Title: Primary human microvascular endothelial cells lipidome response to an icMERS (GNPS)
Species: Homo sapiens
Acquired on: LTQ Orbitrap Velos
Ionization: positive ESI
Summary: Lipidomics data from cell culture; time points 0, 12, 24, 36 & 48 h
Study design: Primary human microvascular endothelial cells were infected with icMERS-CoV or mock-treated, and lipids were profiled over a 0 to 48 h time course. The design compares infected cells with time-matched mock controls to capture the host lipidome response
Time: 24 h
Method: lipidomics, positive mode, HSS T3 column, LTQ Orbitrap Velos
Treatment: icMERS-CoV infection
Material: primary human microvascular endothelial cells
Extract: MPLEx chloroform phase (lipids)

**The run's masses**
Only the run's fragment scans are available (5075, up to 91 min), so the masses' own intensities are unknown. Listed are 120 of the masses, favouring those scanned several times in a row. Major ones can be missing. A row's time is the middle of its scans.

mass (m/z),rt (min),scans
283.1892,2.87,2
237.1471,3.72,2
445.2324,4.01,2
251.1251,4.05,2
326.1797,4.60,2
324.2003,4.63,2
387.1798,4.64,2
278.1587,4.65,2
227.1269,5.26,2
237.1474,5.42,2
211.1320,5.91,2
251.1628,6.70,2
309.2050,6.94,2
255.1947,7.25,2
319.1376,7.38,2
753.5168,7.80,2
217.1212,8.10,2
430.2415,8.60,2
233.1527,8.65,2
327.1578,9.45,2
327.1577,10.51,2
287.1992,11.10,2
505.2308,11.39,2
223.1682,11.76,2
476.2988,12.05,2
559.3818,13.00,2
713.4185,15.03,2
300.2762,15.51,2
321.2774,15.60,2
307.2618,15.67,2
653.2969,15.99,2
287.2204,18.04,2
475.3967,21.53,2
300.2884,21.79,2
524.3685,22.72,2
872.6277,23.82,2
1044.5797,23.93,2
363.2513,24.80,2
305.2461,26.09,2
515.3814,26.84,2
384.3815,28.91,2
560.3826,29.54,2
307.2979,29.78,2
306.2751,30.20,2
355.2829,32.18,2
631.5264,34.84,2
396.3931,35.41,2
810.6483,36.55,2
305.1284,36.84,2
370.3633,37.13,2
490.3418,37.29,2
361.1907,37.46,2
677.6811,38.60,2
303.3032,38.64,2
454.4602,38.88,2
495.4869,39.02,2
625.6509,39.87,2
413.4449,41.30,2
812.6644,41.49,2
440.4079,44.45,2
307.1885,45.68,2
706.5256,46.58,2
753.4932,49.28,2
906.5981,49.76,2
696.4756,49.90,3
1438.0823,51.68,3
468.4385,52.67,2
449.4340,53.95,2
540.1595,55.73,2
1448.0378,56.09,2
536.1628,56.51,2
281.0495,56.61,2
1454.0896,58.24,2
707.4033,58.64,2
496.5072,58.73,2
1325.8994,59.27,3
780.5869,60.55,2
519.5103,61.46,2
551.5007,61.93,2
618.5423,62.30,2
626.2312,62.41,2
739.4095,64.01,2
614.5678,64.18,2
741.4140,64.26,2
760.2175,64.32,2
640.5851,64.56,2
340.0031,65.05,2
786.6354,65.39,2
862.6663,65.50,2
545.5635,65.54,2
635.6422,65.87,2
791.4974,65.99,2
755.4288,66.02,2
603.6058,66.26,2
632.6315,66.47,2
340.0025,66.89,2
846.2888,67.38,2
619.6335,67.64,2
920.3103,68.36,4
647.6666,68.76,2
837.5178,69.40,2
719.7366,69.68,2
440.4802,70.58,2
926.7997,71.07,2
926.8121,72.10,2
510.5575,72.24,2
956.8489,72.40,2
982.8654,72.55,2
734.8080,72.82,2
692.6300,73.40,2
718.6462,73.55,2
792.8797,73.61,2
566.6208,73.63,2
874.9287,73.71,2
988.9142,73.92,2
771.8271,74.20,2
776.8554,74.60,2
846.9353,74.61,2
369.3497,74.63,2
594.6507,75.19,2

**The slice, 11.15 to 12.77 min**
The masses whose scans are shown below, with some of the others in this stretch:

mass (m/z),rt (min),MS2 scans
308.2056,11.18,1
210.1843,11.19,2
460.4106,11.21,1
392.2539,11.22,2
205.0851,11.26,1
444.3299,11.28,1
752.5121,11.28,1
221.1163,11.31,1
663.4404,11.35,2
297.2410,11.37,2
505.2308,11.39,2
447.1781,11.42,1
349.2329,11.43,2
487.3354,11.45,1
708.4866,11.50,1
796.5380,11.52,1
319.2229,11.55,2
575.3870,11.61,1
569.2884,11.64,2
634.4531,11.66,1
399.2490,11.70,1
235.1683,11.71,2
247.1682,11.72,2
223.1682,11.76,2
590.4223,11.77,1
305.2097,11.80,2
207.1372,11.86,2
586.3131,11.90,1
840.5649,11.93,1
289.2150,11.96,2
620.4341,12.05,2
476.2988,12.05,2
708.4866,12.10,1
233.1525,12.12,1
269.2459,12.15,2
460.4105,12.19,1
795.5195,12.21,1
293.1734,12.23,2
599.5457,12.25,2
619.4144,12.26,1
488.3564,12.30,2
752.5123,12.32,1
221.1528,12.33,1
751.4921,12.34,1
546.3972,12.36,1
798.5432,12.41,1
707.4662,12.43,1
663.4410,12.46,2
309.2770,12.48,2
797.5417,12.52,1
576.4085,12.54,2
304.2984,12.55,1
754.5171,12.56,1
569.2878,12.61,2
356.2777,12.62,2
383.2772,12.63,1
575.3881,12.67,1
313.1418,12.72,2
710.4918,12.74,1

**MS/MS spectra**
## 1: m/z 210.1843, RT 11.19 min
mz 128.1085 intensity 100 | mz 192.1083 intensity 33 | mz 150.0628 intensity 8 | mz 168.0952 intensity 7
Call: Tentative composition C13H24NO+. Much of the strong signal is not assigned to this ion.

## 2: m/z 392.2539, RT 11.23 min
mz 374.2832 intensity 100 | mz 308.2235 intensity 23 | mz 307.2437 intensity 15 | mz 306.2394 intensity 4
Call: Tentative composition C21H34N3O4+. A better scan would help confirm this. Much of the strong signal is not assigned to this ion.

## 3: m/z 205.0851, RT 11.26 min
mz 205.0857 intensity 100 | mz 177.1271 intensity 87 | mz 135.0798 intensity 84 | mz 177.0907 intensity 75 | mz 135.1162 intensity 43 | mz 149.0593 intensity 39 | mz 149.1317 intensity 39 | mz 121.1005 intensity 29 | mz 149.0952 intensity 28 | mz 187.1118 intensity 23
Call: Fragments: 177.0907 C11H13O2+, 149.0952 C10H13O+, 149.0593 C9H9O2+, 135.0798 C9H11O+, 121.1005 C9H13+. Tentative composition C12H13O3+.

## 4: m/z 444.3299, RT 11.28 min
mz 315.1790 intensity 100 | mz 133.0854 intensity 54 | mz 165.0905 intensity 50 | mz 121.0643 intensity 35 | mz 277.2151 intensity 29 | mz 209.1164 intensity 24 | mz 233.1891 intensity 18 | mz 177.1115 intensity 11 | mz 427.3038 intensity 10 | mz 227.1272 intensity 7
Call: Likely CC(C)(C)CC(C)(C)c1ccc(OCCOCCOCCOCCOCCO)cc1 (C24H42O6, [M+NH4]+). (p = 0.71). Likely class: Benzene and substituted derivatives.
Structure candidates for C24H42O6 [M+NH4]+, most likely first:
  CC(C)(C)CC(C)(C)c1ccc(OCCOCCOCCOCCOCCO)cc1, p=71%
  CCCCCC(C)(C)c1ccc(OCCOCCOCCOCCOCCO)cc1, p=4%
  none of these, p=25%

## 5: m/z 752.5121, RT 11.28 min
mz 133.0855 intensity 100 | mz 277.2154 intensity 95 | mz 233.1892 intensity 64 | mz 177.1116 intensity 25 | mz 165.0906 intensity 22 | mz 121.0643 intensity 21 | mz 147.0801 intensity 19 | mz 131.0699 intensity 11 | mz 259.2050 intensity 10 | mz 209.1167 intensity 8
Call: Tentatively CC(C)(C)CC(C)(C)c1ccc(OCCOCCOCCOCCOCCOCCOCCOCCOCCOCCOCCOCCO)cc1 or a related isomer (C38H70O13, [M+NH4]+). (p = 0.51).
Structure candidates for C38H70O13 [M+NH4]+, most likely first:
  CC(C)(C)CC(C)(C)c1ccc(OCCOCCOCCOCCOCCOCCOCCOCCOCCOCCOCCOCCO)cc1, p=25%
  CCCCCCCCc1ccc(OCCOCCOCCOCCOCCOCCOCCOCCOCCOCCOCCOCCO)cc1, p=17%
  none of these, p=58%

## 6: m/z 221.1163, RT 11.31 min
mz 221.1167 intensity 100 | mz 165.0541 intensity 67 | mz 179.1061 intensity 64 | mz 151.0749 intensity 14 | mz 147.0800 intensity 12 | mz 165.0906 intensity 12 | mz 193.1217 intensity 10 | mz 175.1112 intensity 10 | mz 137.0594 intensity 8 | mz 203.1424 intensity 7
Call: Assigned ions: 193.1217 C12H17O2+, 179.1061 C11H15O2+, 165.0906 C10H13O2+, 165.0541 C9H9O3+, 151.0749 C9H11O2+, 147.0800 C10H11O+. The ion is C13H17O3+. (p = 1.00)

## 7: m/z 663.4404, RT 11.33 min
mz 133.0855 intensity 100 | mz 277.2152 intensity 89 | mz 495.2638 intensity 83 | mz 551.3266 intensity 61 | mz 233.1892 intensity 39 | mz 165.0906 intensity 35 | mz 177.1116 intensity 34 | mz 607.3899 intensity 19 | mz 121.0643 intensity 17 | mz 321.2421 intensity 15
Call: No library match. Formula: undetermined. Low-mass fragments fit 133.0855 C6H13O3+, 121.0643 C8H9O+.

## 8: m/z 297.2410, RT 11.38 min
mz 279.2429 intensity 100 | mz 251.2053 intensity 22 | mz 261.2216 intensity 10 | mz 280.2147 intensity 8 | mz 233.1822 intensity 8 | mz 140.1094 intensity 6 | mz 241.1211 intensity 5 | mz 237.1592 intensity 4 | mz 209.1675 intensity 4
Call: The ion is C18H33O3+. A better scan would help confirm this. Much of the strong signal is not assigned to this ion.

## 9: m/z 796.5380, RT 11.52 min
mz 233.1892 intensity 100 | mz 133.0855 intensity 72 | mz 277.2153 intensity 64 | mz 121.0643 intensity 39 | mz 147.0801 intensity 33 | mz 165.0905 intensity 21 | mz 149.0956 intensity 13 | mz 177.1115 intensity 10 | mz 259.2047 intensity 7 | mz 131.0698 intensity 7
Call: C40H78NO14+; most likely C40H74O14 as [M+NH4]+. No structure assigned. (p = 0.91).
Structure candidates for C40H74O14 [M+NH4]+, most likely first:
  Triton X-100.13, CC(C)(C)CC(C)(C)c1ccc(OCCOCCOCCOCCOCCOCCOCCOCCOCCOCCOCCOCCOCCO)cc1, p=46%
  CCCCCCCCc1ccc(OCCOCCOCCOCCOCCOCCOCCOCCOCCOCCOCCOCCOCCO)cc1, p=13%
  none of these, p=41%

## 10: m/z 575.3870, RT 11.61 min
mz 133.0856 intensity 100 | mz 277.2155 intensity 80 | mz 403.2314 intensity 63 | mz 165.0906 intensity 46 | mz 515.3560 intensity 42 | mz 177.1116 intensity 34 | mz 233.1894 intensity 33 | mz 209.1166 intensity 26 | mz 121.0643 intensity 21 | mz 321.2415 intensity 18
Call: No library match. Formula: undetermined. Low-mass fragments fit 133.0856 C6H13O3+, 121.0643 C8H9O+.

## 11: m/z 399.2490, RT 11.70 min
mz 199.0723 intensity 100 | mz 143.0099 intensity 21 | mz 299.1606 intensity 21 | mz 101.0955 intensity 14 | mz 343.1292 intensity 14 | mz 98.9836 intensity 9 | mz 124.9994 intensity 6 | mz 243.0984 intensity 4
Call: Peaks explained: 299.1606 C12H28O6P+, 199.0723 C6H16O5P+, 143.0099 C2H8O5P+, 101.0955 C6H13O+. Level 3: C18H39O7P | [M+H]+ | Tri(butoxyethyl)phosphate or isomer | CCCCOCCOP(=O)(OCCOCCCC)OCCOCCCC. Compound class: Organic acids and derivatives > Organic phosphoric acids and derivatives.

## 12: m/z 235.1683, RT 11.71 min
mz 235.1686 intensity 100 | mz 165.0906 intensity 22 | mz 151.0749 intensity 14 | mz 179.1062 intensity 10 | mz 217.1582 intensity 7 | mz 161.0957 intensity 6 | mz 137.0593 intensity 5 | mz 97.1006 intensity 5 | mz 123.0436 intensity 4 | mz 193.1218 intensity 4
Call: Fragments: 165.0906 C10H13O2+, 151.0749 C9H11O2+. C15H23O2+; most likely C15H22O2 as [M+H]+. No structure assigned. (p = 0.95)

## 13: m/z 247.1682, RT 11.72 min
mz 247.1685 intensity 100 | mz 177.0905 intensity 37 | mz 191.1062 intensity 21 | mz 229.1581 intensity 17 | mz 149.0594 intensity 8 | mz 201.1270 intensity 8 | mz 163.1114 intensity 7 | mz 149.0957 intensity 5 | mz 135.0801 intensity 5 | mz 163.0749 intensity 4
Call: Fragments: 229.1581 C16H21O+, 191.1062 C12H15O2+, 177.0905 C11H13O2+. The ion is C16H23O2+. (p = 1.00).
Structure candidates for C16H22O2 [M+H]+, most likely first:
  3-(4-ethoxyphenyl)-2,2-diethylcyclobutan-1-one, CCOc1ccc(C2CC(=O)C2(CC)CC)cc1, p=10%
  none of these, p=90%

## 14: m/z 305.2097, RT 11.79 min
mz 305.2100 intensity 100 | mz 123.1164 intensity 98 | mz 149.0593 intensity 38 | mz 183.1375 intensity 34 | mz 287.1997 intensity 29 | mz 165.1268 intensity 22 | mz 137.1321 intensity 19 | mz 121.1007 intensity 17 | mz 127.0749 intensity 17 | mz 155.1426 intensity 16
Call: The ion is C19H29O3+. (p = 0.99)

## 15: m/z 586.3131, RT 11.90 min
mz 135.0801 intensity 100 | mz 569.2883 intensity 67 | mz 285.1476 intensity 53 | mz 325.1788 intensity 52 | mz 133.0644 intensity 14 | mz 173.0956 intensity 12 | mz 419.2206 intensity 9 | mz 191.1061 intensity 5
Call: The ion is C36H44NO6+. (p = 0.98) Likely class: Benzene and substituted derivatives.

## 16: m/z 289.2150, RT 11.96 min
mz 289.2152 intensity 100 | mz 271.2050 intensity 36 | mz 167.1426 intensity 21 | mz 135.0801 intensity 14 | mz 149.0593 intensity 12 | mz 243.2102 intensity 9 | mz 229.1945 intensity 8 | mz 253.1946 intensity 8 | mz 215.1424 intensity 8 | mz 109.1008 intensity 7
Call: Peaks explained: 271.2050 C19H27O+, 167.1426 C11H19O+. The ion is C19H29O2+. (p = 1.00)

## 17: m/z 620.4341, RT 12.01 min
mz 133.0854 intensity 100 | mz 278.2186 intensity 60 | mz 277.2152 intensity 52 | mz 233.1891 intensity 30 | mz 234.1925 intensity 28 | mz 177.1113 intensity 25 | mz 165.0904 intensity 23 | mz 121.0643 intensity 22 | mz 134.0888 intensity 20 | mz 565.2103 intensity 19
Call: Fragments: 277.2152 C18H29O2+, 133.0854 C6H13O3+. C32H62NO10+; most likely C32H58O10 as [M+NH4]+. No structure assigned. (p = 0.97).
Structure candidates for C32H58O10 [M+NH4]+, most likely first:
  Igepal CA, CC(C)(C)CC(C)(C)c1ccc(OCCOCCOCCOCCOCCOCCOCCOCCOCCO)cc1, p=44%
  CCCCCCCCc1ccc(OCCOCCOCCOCCOCCOCCOCCOCCOCCO)cc1, p=8%
  none of these, p=48%

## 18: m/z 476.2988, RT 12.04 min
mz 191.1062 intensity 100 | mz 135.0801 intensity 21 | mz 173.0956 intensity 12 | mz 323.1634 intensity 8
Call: The ion is C27H42NO6+. (p = 1.00)

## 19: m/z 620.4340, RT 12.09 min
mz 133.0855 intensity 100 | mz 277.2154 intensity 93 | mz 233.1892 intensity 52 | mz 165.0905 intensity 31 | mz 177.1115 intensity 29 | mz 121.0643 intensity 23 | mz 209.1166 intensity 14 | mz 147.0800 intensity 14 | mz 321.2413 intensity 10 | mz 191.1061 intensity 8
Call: C32H62NO10+; most likely C32H58O10 as [M+NH4]+. No structure assigned. (p = 1.00).
Structure candidates for C32H58O10 [M+NH4]+, most likely first:
  Igepal CA, CC(C)(C)CC(C)(C)c1ccc(OCCOCCOCCOCCOCCOCCOCCOCCOCCO)cc1, p=44%
  CCCCCCCCc1ccc(OCCOCCOCCOCCOCCOCCOCCOCCOCCO)cc1, p=14%
  none of these, p=42%

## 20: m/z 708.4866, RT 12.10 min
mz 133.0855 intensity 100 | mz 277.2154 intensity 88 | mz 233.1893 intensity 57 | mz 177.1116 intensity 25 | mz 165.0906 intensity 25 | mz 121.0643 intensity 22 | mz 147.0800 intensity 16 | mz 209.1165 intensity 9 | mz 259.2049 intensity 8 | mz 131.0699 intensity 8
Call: Assigned ions: 277.2154 C18H29O2+, 233.1893 C16H25O+, 133.0855 C6H13O3+. C36H70NO12+; most likely C36H66O12 as [M+NH4]+. No structure assigned. (p = 0.90).
Structure candidates for C36H66O12 [M+NH4]+, most likely first:
  Octoxynol-11, CC(C)(C)CC(C)(C)c1ccc(OCCOCCOCCOCCOCCOCCOCCOCCOCCOCCOCCO)cc1, p=44%
  CCCCCCCCc1ccc(OCCOCCOCCOCCOCCOCCOCCOCCOCCOCCOCCO)cc1, p=20%
  none of these, p=36%

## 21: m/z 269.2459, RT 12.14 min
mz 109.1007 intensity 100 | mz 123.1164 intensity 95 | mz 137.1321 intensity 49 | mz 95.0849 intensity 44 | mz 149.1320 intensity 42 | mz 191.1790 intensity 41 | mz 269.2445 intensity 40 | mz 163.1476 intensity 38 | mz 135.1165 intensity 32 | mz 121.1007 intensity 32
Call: Fragment formulas: 123.1164 C9H15+, 109.1007 C8H13+. C17H33O2+; most likely C17H32O2 as [M+H]+. No structure assigned. (p = 0.84)

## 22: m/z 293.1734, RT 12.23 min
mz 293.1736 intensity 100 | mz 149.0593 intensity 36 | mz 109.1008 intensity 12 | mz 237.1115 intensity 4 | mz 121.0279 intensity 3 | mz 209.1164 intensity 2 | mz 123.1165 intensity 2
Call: Assigned ions: 149.0593 C9H9O2+, 109.1008 C8H13+. The ion is C17H25O4+. (p = 1.00)

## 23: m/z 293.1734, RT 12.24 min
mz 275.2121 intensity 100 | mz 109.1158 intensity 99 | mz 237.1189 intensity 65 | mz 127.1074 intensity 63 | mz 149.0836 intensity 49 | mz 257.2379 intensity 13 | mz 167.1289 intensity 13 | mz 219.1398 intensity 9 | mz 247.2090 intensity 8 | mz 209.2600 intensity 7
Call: The ion is C17H25O4+. A better scan would help confirm this. Much of the strong signal is not assigned to this ion.

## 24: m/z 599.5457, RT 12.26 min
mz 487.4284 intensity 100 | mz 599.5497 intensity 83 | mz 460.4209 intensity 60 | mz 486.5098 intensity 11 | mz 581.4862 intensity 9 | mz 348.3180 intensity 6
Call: The ion is C35H67N8+. A better scan would help confirm this.

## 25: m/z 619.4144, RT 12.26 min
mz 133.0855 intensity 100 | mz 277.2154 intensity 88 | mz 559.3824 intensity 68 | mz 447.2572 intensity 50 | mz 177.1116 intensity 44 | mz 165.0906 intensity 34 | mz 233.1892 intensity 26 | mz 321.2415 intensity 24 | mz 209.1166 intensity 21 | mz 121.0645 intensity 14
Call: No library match. Ranked ion formulas (unconfirmed): C31H59N2O10+ 0.20. Low-mass fragments fit 133.0855 C6H13O3+, 121.0645 C8H9O+.

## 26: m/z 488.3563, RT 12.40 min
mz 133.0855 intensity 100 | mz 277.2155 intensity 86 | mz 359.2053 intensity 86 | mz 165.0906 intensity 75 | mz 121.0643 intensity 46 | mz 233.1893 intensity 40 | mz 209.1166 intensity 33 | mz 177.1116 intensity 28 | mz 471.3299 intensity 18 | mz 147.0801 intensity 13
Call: Likely CC(C)(C)CC(C)(C)c1ccc(OCCOCCOCCOCCOCCOCCO)cc1 (C26H46O7, [M+NH4]+). (p = 0.73).
Structure candidates for C26H46O7 [M+NH4]+, most likely first:
  CC(C)(C)CC(C)(C)c1ccc(OCCOCCOCCOCCOCCOCCO)cc1, p=73%
  none of these, p=27%

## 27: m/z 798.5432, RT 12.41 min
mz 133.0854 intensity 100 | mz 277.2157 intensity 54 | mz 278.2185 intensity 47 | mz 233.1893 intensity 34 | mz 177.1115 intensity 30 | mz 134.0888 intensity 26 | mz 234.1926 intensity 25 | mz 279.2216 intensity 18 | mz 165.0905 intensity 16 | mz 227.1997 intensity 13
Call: Tentative composition C40H78NO14+. What was isolated is the M+2 isotope of that ion. (p = 0.51)

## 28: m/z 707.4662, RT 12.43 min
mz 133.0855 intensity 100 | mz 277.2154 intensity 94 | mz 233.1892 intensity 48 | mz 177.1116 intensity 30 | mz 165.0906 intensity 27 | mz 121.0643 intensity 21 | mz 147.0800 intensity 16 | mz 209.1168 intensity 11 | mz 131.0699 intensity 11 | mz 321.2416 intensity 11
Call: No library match. Ranked ion formulas (unconfirmed): C35H67N2O12+ 0.35. Low-mass fragments fit 133.0855 C6H13O3+, 131.0699 C6H11O3+, 121.0643 C8H9O+.

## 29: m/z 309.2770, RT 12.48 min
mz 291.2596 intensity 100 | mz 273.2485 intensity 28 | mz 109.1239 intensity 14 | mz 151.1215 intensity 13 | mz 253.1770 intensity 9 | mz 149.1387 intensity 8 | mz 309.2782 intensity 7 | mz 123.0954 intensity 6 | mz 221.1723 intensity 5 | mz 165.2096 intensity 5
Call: The ion is C20H37O2+. A better scan would help confirm this. Much of the strong signal is not assigned to this ion.

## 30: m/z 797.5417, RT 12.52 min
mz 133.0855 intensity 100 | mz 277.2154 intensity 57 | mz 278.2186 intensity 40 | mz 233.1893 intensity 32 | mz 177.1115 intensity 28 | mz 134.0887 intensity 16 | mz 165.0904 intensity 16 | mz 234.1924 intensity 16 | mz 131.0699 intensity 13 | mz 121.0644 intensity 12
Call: Tentative composition C40H78NO14+. What was isolated is the M+1 isotope of that ion. (p = 0.50)

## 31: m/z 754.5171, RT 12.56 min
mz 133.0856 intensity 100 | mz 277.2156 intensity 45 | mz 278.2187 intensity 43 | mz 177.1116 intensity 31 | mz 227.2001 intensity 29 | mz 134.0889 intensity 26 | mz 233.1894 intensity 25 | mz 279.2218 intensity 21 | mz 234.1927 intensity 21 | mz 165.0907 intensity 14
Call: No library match. Formula: undetermined. Low-mass fragments fit 165.0907 C10H13O2+, 133.0856 C6H13O3+.

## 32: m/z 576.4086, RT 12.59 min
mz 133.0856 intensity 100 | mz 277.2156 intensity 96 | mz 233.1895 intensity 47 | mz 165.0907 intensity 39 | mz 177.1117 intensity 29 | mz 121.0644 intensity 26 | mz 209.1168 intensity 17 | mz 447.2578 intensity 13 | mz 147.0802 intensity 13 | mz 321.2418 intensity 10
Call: Tentatively Anapoe-X-114, CC(C)(C)CC(C)(C)c1ccc(OCCOCCOCCOCCOCCOCCOCCOCCO)cc1 (C30H54O9, [M+NH4]+). (p = 0.61). Likely class: Benzene and substituted derivatives.
Structure candidates for C30H54O9 [M+NH4]+, most likely first:
  Anapoe-X-114, CC(C)(C)CC(C)(C)c1ccc(OCCOCCOCCOCCOCCOCCOCCOCCO)cc1, p=61%
  none of these, p=39%

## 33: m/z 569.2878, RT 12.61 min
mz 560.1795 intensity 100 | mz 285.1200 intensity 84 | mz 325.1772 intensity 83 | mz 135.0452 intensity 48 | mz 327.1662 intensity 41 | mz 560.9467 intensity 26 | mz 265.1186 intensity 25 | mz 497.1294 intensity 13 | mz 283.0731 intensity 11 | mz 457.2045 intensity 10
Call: Tentative composition C36H41O6+. A better scan would help confirm this. Much of the strong signal is not assigned to this ion.

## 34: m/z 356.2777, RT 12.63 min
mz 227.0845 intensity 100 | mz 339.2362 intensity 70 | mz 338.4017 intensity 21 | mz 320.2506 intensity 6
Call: The ion is C20H38NO4+. A better scan would help confirm this. Much of the strong signal is not assigned to this ion.

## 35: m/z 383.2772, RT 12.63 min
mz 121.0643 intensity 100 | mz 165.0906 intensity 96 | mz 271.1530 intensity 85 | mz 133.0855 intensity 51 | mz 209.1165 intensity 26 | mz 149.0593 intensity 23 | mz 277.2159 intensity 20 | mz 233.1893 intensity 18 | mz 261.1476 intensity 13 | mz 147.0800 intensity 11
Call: Likely Triton X-45(n=4), CC(C)(C)CC(C)(C)c1ccc(OCCOCCOCCOCCO)cc1 (C22H38O5, [M+H]+). (p = 0.75).
Structure candidates for C22H38O5 [M+H]+, most likely first:
  Triton X-45(n=4), CC(C)(C)CC(C)(C)c1ccc(OCCOCCOCCOCCO)cc1, p=75%
  none of these, p=25%

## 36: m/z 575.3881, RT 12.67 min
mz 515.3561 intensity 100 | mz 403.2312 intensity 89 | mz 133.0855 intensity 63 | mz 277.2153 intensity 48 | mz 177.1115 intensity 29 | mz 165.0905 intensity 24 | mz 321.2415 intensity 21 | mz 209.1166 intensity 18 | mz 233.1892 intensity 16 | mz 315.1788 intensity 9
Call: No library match. Formula: undetermined. Low-mass fragments fit 133.0855 C6H13O3+.

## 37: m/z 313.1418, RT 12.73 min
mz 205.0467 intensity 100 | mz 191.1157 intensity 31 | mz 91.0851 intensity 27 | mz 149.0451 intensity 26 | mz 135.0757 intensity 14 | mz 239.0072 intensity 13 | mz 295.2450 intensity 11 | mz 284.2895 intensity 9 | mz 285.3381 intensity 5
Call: The ion is C19H21O4+. A better scan would help confirm this. Much of the strong signal is not assigned to this ion.

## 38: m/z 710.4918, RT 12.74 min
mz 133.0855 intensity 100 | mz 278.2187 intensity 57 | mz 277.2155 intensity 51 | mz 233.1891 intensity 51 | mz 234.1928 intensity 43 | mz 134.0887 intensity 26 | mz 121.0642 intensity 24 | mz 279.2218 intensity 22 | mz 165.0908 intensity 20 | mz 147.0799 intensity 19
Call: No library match. Formula: undetermined. Low-mass fragments fit 165.0908 C10H13O2+, 133.0855 C6H13O3+, 121.0642 C8H9O+.

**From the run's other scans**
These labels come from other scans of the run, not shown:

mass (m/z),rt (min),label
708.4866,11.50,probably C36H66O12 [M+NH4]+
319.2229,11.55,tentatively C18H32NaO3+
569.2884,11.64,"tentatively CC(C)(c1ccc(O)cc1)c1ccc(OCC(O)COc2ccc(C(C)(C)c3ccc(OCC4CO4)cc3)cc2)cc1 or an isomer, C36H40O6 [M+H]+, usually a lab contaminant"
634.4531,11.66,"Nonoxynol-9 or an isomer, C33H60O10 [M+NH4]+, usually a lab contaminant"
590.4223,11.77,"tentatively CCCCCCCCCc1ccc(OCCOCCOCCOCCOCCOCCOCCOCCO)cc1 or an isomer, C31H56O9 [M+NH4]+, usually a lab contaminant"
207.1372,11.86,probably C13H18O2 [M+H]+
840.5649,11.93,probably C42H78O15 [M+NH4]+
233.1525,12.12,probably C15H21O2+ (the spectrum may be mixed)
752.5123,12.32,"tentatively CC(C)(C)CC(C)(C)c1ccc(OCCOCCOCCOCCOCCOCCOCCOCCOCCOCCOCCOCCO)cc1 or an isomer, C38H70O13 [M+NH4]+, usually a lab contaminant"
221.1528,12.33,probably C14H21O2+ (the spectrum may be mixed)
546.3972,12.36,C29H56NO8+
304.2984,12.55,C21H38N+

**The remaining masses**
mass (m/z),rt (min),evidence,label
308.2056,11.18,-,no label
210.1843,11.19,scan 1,tentatively C13H24NO+ (the spectrum may be mixed)
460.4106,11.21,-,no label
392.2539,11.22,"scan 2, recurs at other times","tentatively C21H34N3O4+ (the spectrum may be mixed) (perhaps background, or a peak's tail)"
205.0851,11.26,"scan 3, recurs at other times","tentatively C12H13O3+ (perhaps background, or a peak's tail)"
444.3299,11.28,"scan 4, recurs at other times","likely CC(C)(C)CC(C)(C)c1ccc(OCCOCCOCCOCCOCCO)cc1, C24H42O6 [M+NH4]+, usually a lab contaminant (perhaps background, or a peak's tail)"
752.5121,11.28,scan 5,"tentatively CC(C)(C)CC(C)(C)c1ccc(OCCOCCOCCOCCOCCOCCOCCOCCOCCOCCOCCOCCO)cc1 or an isomer, C38H70O13 [M+NH4]+, usually a lab contaminant"
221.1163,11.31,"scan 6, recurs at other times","C13H17O3+ (perhaps background, or a peak's tail)"
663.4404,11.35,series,"likely an ethoxylated polymer, in a series 44.026 Da apart in neutral mass"
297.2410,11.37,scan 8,probably C18H33O3+ (the spectrum may be mixed)
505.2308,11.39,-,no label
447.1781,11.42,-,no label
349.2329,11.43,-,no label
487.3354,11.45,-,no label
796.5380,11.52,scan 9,probably C40H74O14 [M+NH4]+
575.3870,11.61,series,"likely an ethoxylated polymer, in a series 44.026 Da apart in neutral mass"
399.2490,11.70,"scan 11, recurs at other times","tentatively Tri(butoxyethyl)phosphate or an isomer, C18H39O7P [M+H]+, usually a lab contaminant (perhaps background, or a peak's tail)"
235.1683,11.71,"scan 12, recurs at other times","probably C15H22O2 [M+H]+ (perhaps background, or a peak's tail)"
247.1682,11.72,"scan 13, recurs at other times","C16H23O2+ (perhaps background, or a peak's tail)"
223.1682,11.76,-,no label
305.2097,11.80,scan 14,C19H29O3+
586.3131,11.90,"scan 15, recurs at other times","C36H44NO6+ (perhaps background, or a peak's tail)"
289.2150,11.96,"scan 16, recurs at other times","C19H29O2+ (perhaps background, or a peak's tail)"
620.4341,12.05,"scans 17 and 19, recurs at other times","probably C32H58O10 [M+NH4]+ (perhaps background, or a peak's tail)"
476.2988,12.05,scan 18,C27H42NO6+
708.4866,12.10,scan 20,probably C36H66O12 [M+NH4]+
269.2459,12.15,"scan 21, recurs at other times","probably C17H32O2 [M+H]+ (perhaps background, or a peak's tail)"
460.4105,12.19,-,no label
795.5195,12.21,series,"likely an ethoxylated polymer, in a series 44.026 Da apart in neutral mass"
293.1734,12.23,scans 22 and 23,C17H25O4+
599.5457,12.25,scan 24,probably C35H67N8+
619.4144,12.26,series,"likely an ethoxylated polymer, in a series 44.026 Da apart in neutral mass"
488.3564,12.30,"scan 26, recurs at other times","likely CC(C)(C)CC(C)(C)c1ccc(OCCOCCOCCOCCOCCOCCO)cc1, C26H46O7 [M+NH4]+, usually a lab contaminant (perhaps background, or a peak's tail)"
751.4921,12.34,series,"likely an ethoxylated polymer, in a series 44.026 Da apart in neutral mass"
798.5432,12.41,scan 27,perhaps an isotope peak of C40H78NO14+
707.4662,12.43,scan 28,no label
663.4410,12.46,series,"likely an ethoxylated polymer, in a series 44.026 Da apart in neutral mass"
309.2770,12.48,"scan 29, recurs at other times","probably C20H37O2+ (the spectrum may be mixed) (perhaps background, or a peak's tail)"
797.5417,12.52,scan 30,perhaps an isotope peak of C40H78NO14+
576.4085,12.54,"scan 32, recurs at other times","tentatively Anapoe-X-114, C30H54O9 [M+NH4]+, usually a lab contaminant (perhaps background, or a peak's tail)"
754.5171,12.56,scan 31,no label
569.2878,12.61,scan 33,tentatively C36H41O6+ (the spectrum may be mixed)
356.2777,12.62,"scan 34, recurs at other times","probably C20H38NO4+ (the spectrum may be mixed) (perhaps background, or a peak's tail)"
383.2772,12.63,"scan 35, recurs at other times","likely Triton X-45(n=4), C22H38O5 [M+H]+, usually a lab contaminant (perhaps background, or a peak's tail)"
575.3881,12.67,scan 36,no label
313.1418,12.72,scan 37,probably C19H21O4+ (the spectrum may be mixed)
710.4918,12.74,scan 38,no label